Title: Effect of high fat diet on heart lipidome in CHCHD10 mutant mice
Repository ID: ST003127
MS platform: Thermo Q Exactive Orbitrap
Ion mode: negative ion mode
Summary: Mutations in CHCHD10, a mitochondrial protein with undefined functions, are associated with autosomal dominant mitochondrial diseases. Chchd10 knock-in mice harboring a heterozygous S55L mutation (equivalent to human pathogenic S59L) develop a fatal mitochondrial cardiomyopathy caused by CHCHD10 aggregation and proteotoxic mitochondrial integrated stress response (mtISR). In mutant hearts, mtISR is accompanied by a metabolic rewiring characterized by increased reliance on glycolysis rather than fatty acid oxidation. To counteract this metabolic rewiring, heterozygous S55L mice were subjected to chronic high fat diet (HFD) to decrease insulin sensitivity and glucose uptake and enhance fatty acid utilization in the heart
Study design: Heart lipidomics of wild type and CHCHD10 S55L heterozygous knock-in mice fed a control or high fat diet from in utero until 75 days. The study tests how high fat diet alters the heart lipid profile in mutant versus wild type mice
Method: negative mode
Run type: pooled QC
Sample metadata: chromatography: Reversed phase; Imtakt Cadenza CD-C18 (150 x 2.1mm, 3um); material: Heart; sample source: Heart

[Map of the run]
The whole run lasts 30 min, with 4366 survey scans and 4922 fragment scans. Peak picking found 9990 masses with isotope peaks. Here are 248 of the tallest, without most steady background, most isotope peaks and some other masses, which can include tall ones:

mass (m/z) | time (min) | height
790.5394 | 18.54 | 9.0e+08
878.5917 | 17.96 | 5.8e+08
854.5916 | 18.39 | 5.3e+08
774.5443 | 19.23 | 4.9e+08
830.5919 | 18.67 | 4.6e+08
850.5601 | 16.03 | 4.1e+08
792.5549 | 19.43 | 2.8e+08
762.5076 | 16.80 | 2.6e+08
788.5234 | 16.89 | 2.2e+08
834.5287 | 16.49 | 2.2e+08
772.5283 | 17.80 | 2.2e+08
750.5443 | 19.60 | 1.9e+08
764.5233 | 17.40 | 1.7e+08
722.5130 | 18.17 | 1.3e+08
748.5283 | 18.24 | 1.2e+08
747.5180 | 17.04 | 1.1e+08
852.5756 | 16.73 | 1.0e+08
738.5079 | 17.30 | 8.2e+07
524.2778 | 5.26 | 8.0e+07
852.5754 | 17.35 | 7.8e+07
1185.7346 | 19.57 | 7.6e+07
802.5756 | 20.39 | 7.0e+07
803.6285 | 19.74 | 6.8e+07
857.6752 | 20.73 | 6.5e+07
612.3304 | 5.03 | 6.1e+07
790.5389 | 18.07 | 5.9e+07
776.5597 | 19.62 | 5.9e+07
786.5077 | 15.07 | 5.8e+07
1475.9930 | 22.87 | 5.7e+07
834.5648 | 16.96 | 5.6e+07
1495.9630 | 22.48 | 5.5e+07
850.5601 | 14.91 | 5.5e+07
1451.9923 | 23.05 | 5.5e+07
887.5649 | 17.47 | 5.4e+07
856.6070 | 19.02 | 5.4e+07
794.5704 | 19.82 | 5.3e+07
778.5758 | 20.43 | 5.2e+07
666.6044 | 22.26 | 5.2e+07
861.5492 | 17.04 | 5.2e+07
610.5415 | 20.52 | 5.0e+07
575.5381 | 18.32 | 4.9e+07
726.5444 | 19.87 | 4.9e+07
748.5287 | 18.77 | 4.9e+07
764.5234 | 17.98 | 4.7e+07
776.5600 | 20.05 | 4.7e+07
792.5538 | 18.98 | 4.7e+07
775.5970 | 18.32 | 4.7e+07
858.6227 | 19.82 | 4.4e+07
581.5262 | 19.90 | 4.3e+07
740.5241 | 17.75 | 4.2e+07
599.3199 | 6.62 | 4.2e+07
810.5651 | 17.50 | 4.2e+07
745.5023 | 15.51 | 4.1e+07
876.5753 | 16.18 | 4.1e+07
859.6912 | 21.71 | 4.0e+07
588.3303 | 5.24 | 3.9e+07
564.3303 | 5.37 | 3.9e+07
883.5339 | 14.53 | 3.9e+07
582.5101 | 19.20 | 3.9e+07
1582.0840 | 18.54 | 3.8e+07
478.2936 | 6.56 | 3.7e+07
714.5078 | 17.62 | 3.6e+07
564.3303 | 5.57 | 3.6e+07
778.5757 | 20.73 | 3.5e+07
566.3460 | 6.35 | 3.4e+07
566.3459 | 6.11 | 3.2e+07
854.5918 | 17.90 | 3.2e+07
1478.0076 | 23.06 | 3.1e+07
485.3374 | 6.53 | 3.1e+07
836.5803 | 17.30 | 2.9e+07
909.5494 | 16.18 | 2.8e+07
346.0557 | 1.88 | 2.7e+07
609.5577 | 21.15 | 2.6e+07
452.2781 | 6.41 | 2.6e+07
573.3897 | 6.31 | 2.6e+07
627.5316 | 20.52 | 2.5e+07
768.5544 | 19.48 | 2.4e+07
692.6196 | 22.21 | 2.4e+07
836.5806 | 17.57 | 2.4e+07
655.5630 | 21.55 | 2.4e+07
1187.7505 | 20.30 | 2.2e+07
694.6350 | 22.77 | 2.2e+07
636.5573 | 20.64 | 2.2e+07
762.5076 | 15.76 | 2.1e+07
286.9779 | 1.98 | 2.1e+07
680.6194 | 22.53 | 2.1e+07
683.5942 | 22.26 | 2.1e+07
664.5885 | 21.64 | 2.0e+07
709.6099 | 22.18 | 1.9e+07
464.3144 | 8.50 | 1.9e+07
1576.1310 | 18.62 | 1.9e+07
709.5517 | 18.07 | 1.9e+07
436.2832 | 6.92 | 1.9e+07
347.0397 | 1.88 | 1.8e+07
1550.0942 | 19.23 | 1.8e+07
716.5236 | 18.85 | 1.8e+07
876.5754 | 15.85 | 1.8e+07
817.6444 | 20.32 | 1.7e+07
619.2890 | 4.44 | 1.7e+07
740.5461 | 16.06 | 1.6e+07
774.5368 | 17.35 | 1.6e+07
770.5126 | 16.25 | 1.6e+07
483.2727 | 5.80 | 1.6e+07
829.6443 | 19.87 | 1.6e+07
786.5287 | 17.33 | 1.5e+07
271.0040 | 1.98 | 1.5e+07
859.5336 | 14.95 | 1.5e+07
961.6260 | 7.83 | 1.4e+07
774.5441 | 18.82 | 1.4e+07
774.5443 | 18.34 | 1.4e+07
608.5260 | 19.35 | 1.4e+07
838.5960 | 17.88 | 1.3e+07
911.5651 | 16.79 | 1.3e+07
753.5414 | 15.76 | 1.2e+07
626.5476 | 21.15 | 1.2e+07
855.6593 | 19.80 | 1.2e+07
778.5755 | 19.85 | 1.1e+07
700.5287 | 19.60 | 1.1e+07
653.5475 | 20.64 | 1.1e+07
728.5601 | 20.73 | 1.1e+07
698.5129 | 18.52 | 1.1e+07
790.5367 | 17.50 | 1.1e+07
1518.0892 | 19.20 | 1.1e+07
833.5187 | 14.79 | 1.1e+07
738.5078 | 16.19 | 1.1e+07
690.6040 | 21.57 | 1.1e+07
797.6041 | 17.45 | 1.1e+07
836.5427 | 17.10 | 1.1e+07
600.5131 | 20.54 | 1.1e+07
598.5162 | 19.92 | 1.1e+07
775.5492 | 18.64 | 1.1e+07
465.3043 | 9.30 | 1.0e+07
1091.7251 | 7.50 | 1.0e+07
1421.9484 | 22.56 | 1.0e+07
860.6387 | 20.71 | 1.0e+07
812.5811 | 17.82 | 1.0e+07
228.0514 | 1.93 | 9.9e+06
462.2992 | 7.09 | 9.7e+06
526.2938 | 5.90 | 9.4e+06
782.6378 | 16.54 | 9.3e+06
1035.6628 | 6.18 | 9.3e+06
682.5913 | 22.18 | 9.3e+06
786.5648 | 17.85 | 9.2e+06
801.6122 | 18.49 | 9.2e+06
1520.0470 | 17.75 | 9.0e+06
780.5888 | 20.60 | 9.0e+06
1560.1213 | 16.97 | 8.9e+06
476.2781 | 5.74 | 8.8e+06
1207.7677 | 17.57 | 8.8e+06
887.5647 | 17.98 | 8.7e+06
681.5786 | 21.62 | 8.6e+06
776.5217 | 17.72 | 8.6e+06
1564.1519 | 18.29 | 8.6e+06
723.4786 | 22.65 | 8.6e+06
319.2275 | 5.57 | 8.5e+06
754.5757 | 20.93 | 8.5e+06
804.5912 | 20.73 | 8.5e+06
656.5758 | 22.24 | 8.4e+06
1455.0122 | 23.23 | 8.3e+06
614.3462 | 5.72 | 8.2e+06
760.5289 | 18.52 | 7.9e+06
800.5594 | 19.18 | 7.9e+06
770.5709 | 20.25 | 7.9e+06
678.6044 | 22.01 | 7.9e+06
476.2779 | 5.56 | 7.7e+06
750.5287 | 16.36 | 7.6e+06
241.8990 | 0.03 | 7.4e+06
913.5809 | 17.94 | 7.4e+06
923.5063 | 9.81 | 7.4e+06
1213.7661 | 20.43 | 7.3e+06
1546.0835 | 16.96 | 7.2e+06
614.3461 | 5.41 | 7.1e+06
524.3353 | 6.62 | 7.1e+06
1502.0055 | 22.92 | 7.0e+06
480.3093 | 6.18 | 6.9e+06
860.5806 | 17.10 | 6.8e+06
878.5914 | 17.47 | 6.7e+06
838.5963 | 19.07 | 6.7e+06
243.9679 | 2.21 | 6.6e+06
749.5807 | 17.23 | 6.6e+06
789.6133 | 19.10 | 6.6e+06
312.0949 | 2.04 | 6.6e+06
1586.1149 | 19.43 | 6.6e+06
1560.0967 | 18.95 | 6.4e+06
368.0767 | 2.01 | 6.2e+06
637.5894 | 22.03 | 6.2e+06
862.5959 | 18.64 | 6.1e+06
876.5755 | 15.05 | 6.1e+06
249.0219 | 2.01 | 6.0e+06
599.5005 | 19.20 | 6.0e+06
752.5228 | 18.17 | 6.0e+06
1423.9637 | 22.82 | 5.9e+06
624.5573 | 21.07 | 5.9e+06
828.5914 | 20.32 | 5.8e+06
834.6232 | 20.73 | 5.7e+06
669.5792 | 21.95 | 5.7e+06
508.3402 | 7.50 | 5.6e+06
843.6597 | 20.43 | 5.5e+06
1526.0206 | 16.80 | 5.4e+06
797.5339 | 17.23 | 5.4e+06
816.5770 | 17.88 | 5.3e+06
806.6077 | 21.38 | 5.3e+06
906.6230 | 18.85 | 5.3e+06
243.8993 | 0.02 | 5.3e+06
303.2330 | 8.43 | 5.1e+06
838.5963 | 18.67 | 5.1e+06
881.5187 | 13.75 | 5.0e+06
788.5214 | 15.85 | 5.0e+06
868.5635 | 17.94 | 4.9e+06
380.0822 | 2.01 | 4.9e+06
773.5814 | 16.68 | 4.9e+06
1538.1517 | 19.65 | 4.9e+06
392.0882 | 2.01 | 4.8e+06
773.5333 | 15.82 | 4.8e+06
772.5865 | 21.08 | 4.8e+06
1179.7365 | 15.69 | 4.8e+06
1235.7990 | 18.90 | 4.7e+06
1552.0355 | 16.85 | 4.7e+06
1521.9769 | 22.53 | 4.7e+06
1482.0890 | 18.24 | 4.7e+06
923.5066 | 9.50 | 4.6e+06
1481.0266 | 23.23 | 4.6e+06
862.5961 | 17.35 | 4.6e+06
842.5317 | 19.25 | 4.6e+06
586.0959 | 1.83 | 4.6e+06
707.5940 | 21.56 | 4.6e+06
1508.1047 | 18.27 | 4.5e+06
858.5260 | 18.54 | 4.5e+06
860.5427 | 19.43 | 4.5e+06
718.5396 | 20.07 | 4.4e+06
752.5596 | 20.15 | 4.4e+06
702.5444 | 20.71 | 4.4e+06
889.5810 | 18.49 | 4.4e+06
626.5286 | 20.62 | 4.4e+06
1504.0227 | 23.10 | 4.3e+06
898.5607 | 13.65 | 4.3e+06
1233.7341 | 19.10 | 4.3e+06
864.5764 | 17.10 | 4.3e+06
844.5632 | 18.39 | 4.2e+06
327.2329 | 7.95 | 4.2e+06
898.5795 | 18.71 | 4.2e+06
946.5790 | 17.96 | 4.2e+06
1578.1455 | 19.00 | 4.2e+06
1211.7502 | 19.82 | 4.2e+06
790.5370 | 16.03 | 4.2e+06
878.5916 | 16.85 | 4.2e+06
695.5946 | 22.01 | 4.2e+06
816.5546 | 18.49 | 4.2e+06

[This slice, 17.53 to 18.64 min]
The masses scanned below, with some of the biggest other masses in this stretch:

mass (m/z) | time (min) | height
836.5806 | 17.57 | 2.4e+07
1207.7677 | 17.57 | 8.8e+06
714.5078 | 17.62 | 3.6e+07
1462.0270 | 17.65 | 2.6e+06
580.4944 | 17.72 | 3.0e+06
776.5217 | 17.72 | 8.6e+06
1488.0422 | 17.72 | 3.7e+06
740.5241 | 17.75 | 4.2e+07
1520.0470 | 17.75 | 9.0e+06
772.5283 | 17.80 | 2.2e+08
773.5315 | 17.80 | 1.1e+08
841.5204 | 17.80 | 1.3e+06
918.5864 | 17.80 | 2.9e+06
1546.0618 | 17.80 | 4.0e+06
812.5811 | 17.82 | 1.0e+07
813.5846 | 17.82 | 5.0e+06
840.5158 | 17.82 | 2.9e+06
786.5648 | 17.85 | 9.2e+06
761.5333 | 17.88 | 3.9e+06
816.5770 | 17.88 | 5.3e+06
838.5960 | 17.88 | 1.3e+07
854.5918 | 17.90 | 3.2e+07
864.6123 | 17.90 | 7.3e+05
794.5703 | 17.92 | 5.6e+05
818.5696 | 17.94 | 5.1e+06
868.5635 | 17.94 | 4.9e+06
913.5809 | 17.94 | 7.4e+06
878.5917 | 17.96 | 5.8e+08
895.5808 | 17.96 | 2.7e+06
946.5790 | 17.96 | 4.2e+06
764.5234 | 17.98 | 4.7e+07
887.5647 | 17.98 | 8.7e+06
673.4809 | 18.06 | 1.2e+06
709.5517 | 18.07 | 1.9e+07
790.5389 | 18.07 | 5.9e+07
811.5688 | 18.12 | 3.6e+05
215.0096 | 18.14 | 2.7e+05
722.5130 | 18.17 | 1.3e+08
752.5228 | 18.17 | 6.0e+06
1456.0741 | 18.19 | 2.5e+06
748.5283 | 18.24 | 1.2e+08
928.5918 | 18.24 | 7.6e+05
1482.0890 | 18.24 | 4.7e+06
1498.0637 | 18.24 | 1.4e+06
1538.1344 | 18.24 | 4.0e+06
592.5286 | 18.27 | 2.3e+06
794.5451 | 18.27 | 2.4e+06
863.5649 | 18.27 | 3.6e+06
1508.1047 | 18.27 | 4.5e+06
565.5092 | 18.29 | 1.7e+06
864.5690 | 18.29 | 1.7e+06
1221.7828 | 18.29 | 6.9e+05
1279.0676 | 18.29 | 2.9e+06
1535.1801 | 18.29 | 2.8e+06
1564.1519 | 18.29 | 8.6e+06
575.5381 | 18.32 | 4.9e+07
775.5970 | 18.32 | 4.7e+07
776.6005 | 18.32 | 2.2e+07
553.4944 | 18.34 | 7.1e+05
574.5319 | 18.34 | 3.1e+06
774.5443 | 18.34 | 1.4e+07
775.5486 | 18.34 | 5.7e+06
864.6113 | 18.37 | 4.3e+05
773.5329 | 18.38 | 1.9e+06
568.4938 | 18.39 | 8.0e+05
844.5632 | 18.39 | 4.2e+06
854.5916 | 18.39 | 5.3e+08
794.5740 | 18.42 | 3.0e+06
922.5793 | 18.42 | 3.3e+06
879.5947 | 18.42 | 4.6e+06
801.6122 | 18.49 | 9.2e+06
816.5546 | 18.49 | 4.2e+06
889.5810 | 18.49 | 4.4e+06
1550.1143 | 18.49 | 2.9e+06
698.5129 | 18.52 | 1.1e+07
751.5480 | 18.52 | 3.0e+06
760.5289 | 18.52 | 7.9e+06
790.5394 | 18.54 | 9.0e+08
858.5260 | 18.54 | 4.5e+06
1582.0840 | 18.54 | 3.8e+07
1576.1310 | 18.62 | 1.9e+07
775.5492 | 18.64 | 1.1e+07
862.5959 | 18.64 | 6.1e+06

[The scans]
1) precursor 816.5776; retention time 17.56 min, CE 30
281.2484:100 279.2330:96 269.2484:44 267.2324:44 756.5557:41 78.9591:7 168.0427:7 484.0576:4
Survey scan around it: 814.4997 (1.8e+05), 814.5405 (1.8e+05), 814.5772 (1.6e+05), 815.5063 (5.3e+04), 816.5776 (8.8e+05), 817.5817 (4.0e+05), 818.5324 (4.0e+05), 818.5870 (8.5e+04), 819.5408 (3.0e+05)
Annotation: [M+HCOO]- of PC 35:2, C43H82NO8P (rule-based lipid annotation).
Peaks:
  78.9591 O3P-
  168.0427 C4H11NO4P-
  267.2324 C17H31O2-
  269.2484 C17H33O2-
  279.2330 C18H31O2-
  281.2484 C18H33O2-
  756.5557 C42H79NO8P-

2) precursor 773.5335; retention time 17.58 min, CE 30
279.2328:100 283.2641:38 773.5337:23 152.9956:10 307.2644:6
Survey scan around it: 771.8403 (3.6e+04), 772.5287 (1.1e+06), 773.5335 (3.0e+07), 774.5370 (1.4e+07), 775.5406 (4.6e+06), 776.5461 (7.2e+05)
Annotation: Fragments are those of a phosphatidylglycerol (or its isomer BMP). Mass fits PG 18:0_18:2, C42H79O10P, as [M-H]-.
Peaks:
  152.9956 C3H6O5P-
  279.2328 C18H31O2-
  283.2641 C18H35O2-
  307.2644 C20H35O2-
  773.5337 C42H78O10P- precursor

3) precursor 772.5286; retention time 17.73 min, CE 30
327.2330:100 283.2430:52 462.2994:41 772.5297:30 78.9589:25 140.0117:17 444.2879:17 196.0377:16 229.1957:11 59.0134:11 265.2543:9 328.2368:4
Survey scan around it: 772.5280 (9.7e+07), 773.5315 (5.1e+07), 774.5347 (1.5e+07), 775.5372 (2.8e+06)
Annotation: Composition C45H75NO7P-; not identified further. (p = 1.00). Likely class: Glycerophospholipids.
Peaks:
  59.0134 C2H3O2-
  78.9589 O3P-
  140.0117 C2H7NO4P-
  196.0377 C5H11NO5P-
  229.1957 C17H25-
  265.2543 C18H33O-
  283.2430 C21H31-
  327.2330 C22H31O2-
  444.2879 C23H43NO5P-
  462.2994 C23H45NO6P-
  772.5297 C45H75NO7P- precursor

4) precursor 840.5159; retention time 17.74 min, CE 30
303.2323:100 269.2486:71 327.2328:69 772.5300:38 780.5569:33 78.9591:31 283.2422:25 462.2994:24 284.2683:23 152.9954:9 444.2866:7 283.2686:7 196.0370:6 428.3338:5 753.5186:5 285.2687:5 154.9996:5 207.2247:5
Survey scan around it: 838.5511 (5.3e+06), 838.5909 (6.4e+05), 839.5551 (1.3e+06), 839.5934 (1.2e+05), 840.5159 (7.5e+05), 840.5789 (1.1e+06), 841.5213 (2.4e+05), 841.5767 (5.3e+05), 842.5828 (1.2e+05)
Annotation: Elutes with scan 3, and together they fit one molecule, C45H76NO7P, as [M-H]- there and [M-H+HCOONa]- here. [M-H+HCOONa]- of PE O-40:8, C45H76NO7P. Another ion of the same compound would help confirm this. (p = 0.92).
Peaks:
  78.9591 O3P-
  269.2486 C17H33O2-
  283.2422 C21H31-
  303.2323 C20H31O2-
  327.2328 C22H31O2-
  444.2866 C21H44NNaO5P-
  772.5300 C45H75NO7P-

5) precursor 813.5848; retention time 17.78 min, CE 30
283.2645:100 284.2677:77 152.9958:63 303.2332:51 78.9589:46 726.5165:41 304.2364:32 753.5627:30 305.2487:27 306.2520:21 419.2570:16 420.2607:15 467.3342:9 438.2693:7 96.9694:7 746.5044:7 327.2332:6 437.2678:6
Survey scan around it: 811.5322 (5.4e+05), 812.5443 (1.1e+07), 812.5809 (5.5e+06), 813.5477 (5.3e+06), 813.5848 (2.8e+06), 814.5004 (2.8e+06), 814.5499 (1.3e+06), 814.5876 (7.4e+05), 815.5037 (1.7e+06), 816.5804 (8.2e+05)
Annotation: Probably PC O-36:4, C44H82NO7P, as [M+HCOO]-. What was isolated is the M+1 isotope of that ion. (p = 0.89) The spectrum may be mixed.

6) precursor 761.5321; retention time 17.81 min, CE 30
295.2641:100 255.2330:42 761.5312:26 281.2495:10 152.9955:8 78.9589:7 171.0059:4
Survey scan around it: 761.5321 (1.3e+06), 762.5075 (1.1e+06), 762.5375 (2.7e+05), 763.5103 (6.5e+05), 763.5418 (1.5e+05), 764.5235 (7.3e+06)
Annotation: [M-H]- of PG 16:0_19:1, C41H79O10P (rule-based lipid annotation).
Peaks:
  78.9589 O3P-
  152.9955 C3H6O5P-
  171.0059 C3H8O6P-
  255.2330 C16H31O2-
  295.2641 C19H35O2-
  761.5312 C41H78O10P- precursor

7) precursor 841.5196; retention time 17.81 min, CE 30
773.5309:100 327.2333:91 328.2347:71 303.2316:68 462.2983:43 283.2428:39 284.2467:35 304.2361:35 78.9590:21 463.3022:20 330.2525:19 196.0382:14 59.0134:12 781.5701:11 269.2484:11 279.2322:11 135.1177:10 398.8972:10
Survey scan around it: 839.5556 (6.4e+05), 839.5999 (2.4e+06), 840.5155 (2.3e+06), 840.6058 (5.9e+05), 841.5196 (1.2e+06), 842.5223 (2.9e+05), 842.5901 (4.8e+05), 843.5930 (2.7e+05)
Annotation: This mass peaks at the same time as that of scan 2, and together they fit one molecule, C42H79O10P, as [M-H]- there and [M-H+HCOONa]- here. Without that clue: No confident match or formula.

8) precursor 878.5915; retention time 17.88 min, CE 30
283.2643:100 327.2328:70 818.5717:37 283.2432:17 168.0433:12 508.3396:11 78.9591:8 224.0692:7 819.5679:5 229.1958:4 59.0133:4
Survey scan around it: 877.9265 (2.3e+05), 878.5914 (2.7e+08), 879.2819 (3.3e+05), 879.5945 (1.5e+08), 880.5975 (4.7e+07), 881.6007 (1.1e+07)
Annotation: phosphatidylcholine; PC 18:0_22:6; C48H84NO8P; [M+HCOO]-.
Peaks:
  59.0133 C2H3O2-
  78.9591 O3P-
  168.0433 C4H11NO4P-
  224.0692 C7H15NO5P-
  229.1958 C17H25-
  283.2432 C21H31-
  283.2643 C18H35O2-
  327.2328 C22H31O2-
  508.3396 C25H51NO7P-
  818.5717 C47H81NO8P-

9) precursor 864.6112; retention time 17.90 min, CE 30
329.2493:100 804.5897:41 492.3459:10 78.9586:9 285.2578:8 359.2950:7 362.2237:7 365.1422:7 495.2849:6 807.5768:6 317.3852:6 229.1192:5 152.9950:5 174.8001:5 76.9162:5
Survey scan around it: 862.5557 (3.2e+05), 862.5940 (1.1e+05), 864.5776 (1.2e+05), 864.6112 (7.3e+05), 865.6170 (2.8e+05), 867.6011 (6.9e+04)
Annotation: Ion C49H87NO9P-, likely [M+HCOO]- of C48H86NO7P; structure open. (p = 0.93). Likely class: Glycerophospholipids.
Peaks:
  78.9586 O3P-
  152.9950 C3H6O5P-
  285.2578 C21H33-
  329.2493 C22H33O2-
  359.2950 C24H39O2-
  492.3459 C25H51NO6P-
  804.5897 C47H83NO7P-

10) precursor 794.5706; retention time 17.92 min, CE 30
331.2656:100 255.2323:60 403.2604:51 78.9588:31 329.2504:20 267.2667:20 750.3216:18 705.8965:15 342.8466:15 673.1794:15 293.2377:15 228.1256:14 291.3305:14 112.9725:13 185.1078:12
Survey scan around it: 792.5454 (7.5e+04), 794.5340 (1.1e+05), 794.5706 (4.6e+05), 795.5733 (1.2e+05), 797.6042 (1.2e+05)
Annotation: Best ion formula, uncertain: C45H81NO8P-.

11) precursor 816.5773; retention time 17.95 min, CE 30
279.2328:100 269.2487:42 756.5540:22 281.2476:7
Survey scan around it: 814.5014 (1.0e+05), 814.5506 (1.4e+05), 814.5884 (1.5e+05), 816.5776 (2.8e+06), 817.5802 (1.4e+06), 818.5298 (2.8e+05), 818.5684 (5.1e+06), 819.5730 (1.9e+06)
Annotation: The fragments point to phosphatidylcholine: PC 17:0_18:2, C43H82NO8P, [M+HCOO]-.
Peaks:
  269.2487 C17H33O2-
  279.2328 C18H31O2-
  281.2476 C18H33O2-
  756.5540 C42H79NO8P-

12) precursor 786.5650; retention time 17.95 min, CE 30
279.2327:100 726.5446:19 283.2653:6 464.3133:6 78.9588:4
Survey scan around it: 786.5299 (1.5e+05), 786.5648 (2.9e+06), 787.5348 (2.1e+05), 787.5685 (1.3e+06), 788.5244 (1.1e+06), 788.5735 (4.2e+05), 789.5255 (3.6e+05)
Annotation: [M+HCOO]- of PC O-34:3, C42H80NO7P. (p = 0.98).
Peaks:
  78.9588 O3P-
  279.2327 C18H31O2-
  464.3133 C23H47NO6P-
  726.5446 C41H77NO7P-

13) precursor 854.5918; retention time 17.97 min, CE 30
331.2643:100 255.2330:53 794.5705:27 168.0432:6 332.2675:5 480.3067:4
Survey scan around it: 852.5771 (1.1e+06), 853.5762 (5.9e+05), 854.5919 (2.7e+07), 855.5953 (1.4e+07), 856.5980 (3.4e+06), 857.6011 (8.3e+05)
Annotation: phosphatidylcholine; PC 16:0_22:4; C46H84NO8P; [M+HCOO]-.
Peaks:
  168.0432 C4H11NO4P-
  255.2330 C16H31O2-
  331.2643 C22H35O2-
  794.5705 C45H81NO8P-

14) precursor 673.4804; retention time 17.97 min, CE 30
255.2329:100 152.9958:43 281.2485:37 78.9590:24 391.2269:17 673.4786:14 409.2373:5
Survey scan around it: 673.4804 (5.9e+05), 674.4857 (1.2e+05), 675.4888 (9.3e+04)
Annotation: [M-H]- of PA 16:0_18:1, C37H71O8P (rule-based lipid annotation).
Peaks:
  78.9590 O3P-
  152.9958 C3H6O5P-
  255.2329 C16H31O2-
  281.2485 C18H33O2-
  673.4786 C37H70O8P- precursor

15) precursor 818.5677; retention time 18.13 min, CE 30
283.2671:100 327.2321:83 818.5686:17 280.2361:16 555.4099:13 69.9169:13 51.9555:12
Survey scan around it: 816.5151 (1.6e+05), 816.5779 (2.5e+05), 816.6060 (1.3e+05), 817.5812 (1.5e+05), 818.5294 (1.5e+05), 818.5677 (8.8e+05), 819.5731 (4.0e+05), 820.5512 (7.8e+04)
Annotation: Composition C47H81NO8P-; not identified further. This scan alone may not settle the call. Some main peaks are unassigned, so the spectrum may be mixed.

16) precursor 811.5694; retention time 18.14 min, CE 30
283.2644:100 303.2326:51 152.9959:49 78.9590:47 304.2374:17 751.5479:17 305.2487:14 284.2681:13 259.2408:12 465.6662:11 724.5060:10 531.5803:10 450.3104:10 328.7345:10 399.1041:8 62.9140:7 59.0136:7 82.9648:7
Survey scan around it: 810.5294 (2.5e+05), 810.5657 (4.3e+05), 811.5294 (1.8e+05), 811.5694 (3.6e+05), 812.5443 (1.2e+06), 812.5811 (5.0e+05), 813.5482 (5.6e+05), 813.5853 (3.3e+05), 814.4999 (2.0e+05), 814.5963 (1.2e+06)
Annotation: Losses from the precursor: C2H4O2 to 751.5479.

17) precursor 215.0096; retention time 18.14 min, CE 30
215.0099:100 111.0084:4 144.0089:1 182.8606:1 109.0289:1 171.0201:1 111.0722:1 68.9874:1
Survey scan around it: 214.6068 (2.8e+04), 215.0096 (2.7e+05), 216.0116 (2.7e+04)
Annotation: Losses from the precursor: CO2 to 171.0201.

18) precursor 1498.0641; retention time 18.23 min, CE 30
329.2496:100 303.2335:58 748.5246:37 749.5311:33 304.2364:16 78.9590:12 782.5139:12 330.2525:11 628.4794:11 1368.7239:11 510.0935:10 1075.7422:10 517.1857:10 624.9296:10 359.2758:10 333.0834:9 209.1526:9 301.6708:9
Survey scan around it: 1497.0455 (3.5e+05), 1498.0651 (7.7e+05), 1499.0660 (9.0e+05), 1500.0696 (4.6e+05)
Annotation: Probably PE O-38:6, C43H76NO7P, as [2M-H]-. Another ion of the same compound would help confirm this. (p = 0.89).
Peaks:
  78.9590 O3P-
  303.2335 C20H31O2-

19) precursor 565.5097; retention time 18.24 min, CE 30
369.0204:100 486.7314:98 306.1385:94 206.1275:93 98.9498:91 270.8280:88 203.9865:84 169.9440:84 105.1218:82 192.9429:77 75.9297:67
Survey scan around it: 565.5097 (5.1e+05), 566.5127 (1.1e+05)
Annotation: Likely inorganic or metal-containing ion. (p = 0.65)

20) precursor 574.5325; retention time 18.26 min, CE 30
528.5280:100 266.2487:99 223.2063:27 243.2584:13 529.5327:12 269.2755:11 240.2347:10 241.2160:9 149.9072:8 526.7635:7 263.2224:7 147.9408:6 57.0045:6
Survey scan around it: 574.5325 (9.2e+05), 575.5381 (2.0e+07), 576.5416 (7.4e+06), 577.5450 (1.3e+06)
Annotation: Losses from the precursor: CH2O2 to 528.5280.

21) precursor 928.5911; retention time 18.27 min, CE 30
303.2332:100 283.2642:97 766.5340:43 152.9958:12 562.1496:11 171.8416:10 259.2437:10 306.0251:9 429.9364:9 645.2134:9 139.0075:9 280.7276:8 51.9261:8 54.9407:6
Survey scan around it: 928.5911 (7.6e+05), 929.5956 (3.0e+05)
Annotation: [M-H]- of C49H88NO13P; a weak lead is CCCCCC=CCC=CCC=CCC=CCCCC(=O)OC(COC(=O)CCCCCCCCCCCCCCCCC)COP(=O)(O)OCCNCC1(O)OCC(O)C(O)C1O or something close to it. (p = 0.54). Likely class: Glycerophospholipids.
Peaks:
  152.9958 C3H6O5P-
  259.2437 C19H31-
  283.2642 C18H35O2-
  303.2332 C20H31O2-
  306.0251 C13H8NO8-

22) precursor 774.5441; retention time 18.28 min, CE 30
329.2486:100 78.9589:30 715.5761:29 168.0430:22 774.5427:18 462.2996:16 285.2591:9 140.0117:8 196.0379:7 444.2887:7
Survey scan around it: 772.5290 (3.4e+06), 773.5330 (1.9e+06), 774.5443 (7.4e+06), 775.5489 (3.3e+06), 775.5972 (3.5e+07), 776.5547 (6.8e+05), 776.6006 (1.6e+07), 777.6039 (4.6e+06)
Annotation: Tentatively the lipid PE O-40:7 (C45H78NO7P, [M-H]-). (p = 0.53).
Peaks:
  78.9589 O3P-
  140.0117 C2H7NO4P-
  168.0430 C4H11NO4P-
  196.0379 C5H11NO5P-
  285.2591 C21H33-
  329.2486 C22H33O2-
  444.2887 C23H43NO5P-
  462.2996 C23H45NO6P-
  774.5427 C45H77NO7P- precursor

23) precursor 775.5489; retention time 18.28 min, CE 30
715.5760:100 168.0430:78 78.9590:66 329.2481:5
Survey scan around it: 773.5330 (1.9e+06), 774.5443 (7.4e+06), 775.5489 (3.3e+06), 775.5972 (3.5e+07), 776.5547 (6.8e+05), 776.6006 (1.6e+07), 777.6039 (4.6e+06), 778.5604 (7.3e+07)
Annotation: Best ion formula, uncertain: C45H77NO7P-. What was isolated is the M+1 isotope of that ion. (p = 0.75) The spectrum may be mixed.

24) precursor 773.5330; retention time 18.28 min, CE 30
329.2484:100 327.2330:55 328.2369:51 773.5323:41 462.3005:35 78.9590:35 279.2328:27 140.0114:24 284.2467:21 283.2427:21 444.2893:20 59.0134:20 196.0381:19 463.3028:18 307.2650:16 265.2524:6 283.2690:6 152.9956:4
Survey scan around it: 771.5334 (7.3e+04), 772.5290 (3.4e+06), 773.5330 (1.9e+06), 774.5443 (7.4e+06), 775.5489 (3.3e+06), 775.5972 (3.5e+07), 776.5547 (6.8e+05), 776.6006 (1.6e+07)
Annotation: [M-H]- of PE O-40:8, C45H76NO7P. What was isolated is the M+1 isotope of that ion. (p = 0.93)

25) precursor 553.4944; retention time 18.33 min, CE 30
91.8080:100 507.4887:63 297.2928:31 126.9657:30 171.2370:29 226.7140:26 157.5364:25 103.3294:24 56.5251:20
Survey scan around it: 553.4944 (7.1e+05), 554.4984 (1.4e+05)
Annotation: Best ion formula, uncertain: C33H65N2O4-. This scan alone may not settle the call. Some main peaks are unassigned, so the spectrum may be mixed.

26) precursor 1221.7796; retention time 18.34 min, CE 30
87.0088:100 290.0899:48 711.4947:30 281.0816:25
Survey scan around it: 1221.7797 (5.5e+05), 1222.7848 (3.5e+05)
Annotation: [M-H]- of C62H114N2O21; a weak lead is GM3 d18:1/21:0, CCCCCCCCCCCCCC=CC(O)C(COC1OC(CO)C(OC2OC(CO)C(O)C(OC3(C(=O)O)CC(O)C(NC(C)=O)C(C(O)C(O)CO)O3)C2O)C(O)C1O)NC(=O)CCCCCCCCCCCCCCCCCCCC or something close to it. This scan alone may not settle the call. (p = 0.51).
Structure candidates for C62H114N2O21 [M-H]-, most likely first:
  GM3 d18:1/21:0, CCCCCCCCCCCCCC=CC(O)C(COC1OC(CO)C(OC2OC(CO)C(O)C(OC3(C(=O)O)CC(O)C(NC(C)=O)C(C(O)C(O)CO)O3)C2O)C(O)C1O)NC(=O)CCCCCCCCCCCCCCCCCCCC: 0.24
  GM3 d20:1/19:0, CCCCCCCCCCCCCCCC=CC(O)C(COC1OC(CO)C(OC2OC(CO)C(O)C(OC3(C(=O)O)CC(O)C(NC(C)=O)C(C(O)C(O)CO)O3)C2O)C(O)C1O)NC(=O)CCCCCCCCCCCCCCCCCC: 0.21
  not listed: 0.55
Peaks:
  87.0088 C3H3O3-
  281.0816 C17H13O4-
  290.0899 C14H14N2O5-•

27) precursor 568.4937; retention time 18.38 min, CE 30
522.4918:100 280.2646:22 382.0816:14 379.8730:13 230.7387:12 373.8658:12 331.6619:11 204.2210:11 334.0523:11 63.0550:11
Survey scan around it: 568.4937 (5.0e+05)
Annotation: Best ion formula, uncertain: C34H66NO5-.

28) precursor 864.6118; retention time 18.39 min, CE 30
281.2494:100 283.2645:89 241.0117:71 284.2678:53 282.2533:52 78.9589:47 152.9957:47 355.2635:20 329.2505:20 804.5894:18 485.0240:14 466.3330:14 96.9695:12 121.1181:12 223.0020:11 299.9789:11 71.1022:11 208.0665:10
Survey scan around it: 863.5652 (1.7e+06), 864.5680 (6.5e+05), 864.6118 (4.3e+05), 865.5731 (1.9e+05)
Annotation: Best ion formula, uncertain: C49H87NO9P-. The spectrum may be mixed.
Peaks:
  78.9589 O3P-
  96.9695 H2O4P-
  152.9957 C3H6O5P-
  223.0020 C6H8O7P-
  241.0117 C6H10O8P-
  281.2494 C18H33O2-
  283.2645 C18H35O2-
  355.2635 C24H35O2-
  466.3330 C30H44NO3-
  804.5894 C47H83NO7P-

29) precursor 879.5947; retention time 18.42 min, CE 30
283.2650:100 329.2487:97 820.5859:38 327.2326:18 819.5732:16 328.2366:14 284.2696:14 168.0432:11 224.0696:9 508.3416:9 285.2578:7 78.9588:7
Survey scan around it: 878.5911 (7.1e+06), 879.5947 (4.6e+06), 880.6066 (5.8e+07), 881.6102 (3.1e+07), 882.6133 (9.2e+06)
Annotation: [M+HCOO]- of PC 40:6, C48H84NO8P. What was isolated is the M+1 isotope of that ion. (p = 0.90)

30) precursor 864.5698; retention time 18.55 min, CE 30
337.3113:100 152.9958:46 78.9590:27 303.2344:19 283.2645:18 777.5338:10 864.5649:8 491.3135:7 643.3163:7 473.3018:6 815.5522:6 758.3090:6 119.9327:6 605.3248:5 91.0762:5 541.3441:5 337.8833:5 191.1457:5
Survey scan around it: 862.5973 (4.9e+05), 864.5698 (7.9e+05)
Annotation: Composition C45H84O13P-; not identified further. (p = 0.93) Likely class: Glycerophospholipids. What was isolated is the M+1 isotope of that ion.

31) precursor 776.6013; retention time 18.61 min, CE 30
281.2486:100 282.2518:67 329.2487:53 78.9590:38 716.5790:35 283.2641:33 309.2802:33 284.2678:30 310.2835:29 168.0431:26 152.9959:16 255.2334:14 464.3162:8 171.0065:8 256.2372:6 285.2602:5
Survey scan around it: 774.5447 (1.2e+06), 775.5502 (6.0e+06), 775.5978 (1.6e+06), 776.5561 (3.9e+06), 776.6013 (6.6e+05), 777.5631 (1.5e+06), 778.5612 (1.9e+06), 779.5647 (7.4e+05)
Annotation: Probably SM 36:1;O2, C41H83N2O6P, as [M+HCOO]-. What was isolated is the M+1 isotope of that ion. (p = 0.82) The spectrum may be mixed.

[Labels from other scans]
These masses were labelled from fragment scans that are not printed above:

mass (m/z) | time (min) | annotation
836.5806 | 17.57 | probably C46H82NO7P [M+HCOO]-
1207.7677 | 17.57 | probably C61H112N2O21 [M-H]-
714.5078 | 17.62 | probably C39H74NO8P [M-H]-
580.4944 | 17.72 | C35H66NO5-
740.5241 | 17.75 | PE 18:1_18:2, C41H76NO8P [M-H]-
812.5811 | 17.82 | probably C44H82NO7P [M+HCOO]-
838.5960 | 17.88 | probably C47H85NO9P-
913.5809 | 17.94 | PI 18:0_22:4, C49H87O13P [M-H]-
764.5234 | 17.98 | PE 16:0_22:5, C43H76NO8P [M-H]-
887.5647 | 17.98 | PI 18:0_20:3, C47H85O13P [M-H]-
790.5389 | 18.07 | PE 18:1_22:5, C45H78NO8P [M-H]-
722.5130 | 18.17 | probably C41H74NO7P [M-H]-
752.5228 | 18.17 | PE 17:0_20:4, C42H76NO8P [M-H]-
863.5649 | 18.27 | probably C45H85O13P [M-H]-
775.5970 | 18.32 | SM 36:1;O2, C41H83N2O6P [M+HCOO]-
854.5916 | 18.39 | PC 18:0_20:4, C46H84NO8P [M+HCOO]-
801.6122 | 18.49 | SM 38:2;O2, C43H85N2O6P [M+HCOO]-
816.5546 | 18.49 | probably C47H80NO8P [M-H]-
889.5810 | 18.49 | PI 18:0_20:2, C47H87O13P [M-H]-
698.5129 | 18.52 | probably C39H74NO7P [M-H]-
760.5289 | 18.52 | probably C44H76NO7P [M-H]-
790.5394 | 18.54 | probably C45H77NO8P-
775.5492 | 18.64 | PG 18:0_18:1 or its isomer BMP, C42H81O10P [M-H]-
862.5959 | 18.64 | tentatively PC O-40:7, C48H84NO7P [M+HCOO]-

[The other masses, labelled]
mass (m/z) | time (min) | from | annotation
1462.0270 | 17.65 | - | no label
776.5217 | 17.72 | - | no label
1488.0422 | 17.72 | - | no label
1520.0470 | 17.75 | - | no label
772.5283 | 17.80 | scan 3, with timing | probably [M-H]- of the molecule that gives 840.5158 (likely PE O-40:8)
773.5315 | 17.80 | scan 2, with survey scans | probably an isotope peak of 772.5283, and not the ion that its scan alone suggests
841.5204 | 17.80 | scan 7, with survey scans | probably an isotope peak of 840.5158
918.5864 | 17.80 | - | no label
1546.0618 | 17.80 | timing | probably [2M-H]- of the molecule that gives 840.5158 (likely PE O-40:8)
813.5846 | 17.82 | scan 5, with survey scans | probably an isotope peak of 812.5811
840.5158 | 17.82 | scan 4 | likely PE O-40:8, C45H76NO7P [M-H+HCOONa]-
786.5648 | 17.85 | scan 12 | PC O-34:3, C42H80NO7P [M+HCOO]-
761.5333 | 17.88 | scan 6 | PG 16:0_19:1 or its isomer BMP, C41H79O10P [M-H]-
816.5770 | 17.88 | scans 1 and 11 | PC 35:2, C43H82NO8P [M+HCOO]-
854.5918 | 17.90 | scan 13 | PC 16:0_22:4, C46H84NO8P [M+HCOO]-
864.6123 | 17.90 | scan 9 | probably C48H86NO7P [M+HCOO]-
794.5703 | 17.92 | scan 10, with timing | C45H81NO8P-, probably an in-source fragment of the molecule that gives 854.5918 (PC 16:0_22:4)
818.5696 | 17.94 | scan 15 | probably C47H81NO8P- (the spectrum may be mixed)
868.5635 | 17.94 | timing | probably [M+Cl]- of the molecule that gives 878.5917 (PC 18:0_22:6)
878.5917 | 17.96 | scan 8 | PC 18:0_22:6, C48H84NO8P [M+HCOO]-
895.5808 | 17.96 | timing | probably [M+NO3]- of the molecule that gives 878.5917 (PC 18:0_22:6)
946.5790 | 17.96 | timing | probably [M+HCOO+HCOONa]- of the molecule that gives 878.5917 (PC 18:0_22:6)
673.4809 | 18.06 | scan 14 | PA 16:0_18:1, C37H71O8P [M-H]-
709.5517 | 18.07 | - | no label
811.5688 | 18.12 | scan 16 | no label
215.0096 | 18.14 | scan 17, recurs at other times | no label (perhaps background, or a peak's tail)
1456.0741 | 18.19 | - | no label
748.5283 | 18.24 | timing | probably [M-H]- of the molecule that gives 1498.0637 (likely PE O-38:6)
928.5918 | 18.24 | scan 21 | tentatively CCCCCC=CCC=CCC=CCC=CCCCC(=O)OC(COC(=O)CCCCCCCCCCCCCCCCC)COP(=O)(O)OCCNCC1(O)OCC(O)C(O)C1O or an isomer, C49H88NO13P [M-H]-
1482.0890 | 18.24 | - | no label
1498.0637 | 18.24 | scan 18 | likely PE O-38:6, C43H76NO7P [2M-H]-
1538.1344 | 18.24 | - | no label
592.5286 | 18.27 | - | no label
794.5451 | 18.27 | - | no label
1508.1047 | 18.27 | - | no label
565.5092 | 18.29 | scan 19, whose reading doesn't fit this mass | no label
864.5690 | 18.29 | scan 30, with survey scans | probably an isotope peak of 863.5649
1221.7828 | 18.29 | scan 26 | tentatively GM3 d18:1/21:0 or an isomer, C62H114N2O21 [M-H]-
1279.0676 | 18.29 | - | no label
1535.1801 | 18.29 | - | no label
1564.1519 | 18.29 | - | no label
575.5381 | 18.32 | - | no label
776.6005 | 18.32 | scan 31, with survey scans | probably an isotope peak of 775.5970
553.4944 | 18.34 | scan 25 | tentatively C33H65N2O4- (the spectrum may be mixed)
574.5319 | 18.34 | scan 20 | no label
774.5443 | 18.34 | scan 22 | tentatively PE O-40:7, C45H78NO7P [M-H]-
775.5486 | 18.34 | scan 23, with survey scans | probably an isotope peak of 774.5443
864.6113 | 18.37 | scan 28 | tentatively C49H87NO9P- (the spectrum may be mixed)
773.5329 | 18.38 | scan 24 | perhaps an isotope peak of C45H75NO7P-
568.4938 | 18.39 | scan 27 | tentatively C34H66NO5-
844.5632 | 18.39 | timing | probably [M+Cl]- of the molecule that gives 854.5916 (PC 18:0_20:4)
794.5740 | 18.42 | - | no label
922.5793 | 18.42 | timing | probably [M+HCOO+HCOONa]- of the molecule that gives 854.5916 (PC 18:0_20:4)
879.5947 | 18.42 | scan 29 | perhaps an isotope peak of C49H85NO10P-
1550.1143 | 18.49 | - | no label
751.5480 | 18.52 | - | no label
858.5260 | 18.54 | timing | probably [M-H+HCOONa]- of the molecule that gives 790.5394 (C45H78NO8P)
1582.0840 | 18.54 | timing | probably [2M-H]- of the molecule that gives 790.5394 (C45H78NO8P)
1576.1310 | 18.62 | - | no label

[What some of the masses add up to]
- At 17.82 min, 3 masses probably come from one molecule, likely PE O-40:8 (C45H76NO7P): 840.5158 [M-H+HCOONa]-, 772.5283 [M-H]- and 1546.0618 [2M-H]-.
- At 17.90 min, 2 masses probably come from one molecule, PC 16:0_22:4 (C46H84NO8P): 854.5918 [M+HCOO]- and 794.5703 fragment.
- At 17.96 min, 4 masses probably come from one molecule, PC 18:0_22:6 (C48H84NO8P): 878.5917 [M+HCOO]-, 868.5635 [M+Cl]-, 895.5808 [M+NO3]- and 946.5790 [M+HCOO+HCOONa]-.
- At 18.24 min, 2 masses probably come from one molecule, likely PE O-38:6 (C43H76NO7P): 1498.0637 [2M-H]- and 748.5283 [M-H]-.
- At 18.39 min, 3 masses probably come from one molecule, PC 18:0_20:4 (C46H84NO8P): 854.5916 [M+HCOO]-, 844.5632 [M+Cl]- and 922.5793 [M+HCOO+HCOONa]-.
- At 18.54 min, 3 masses probably come from one molecule, C45H78NO8P: 790.5394 [M-H]-, 858.5260 [M-H+HCOONa]- and 1582.0840 [2M-H]-.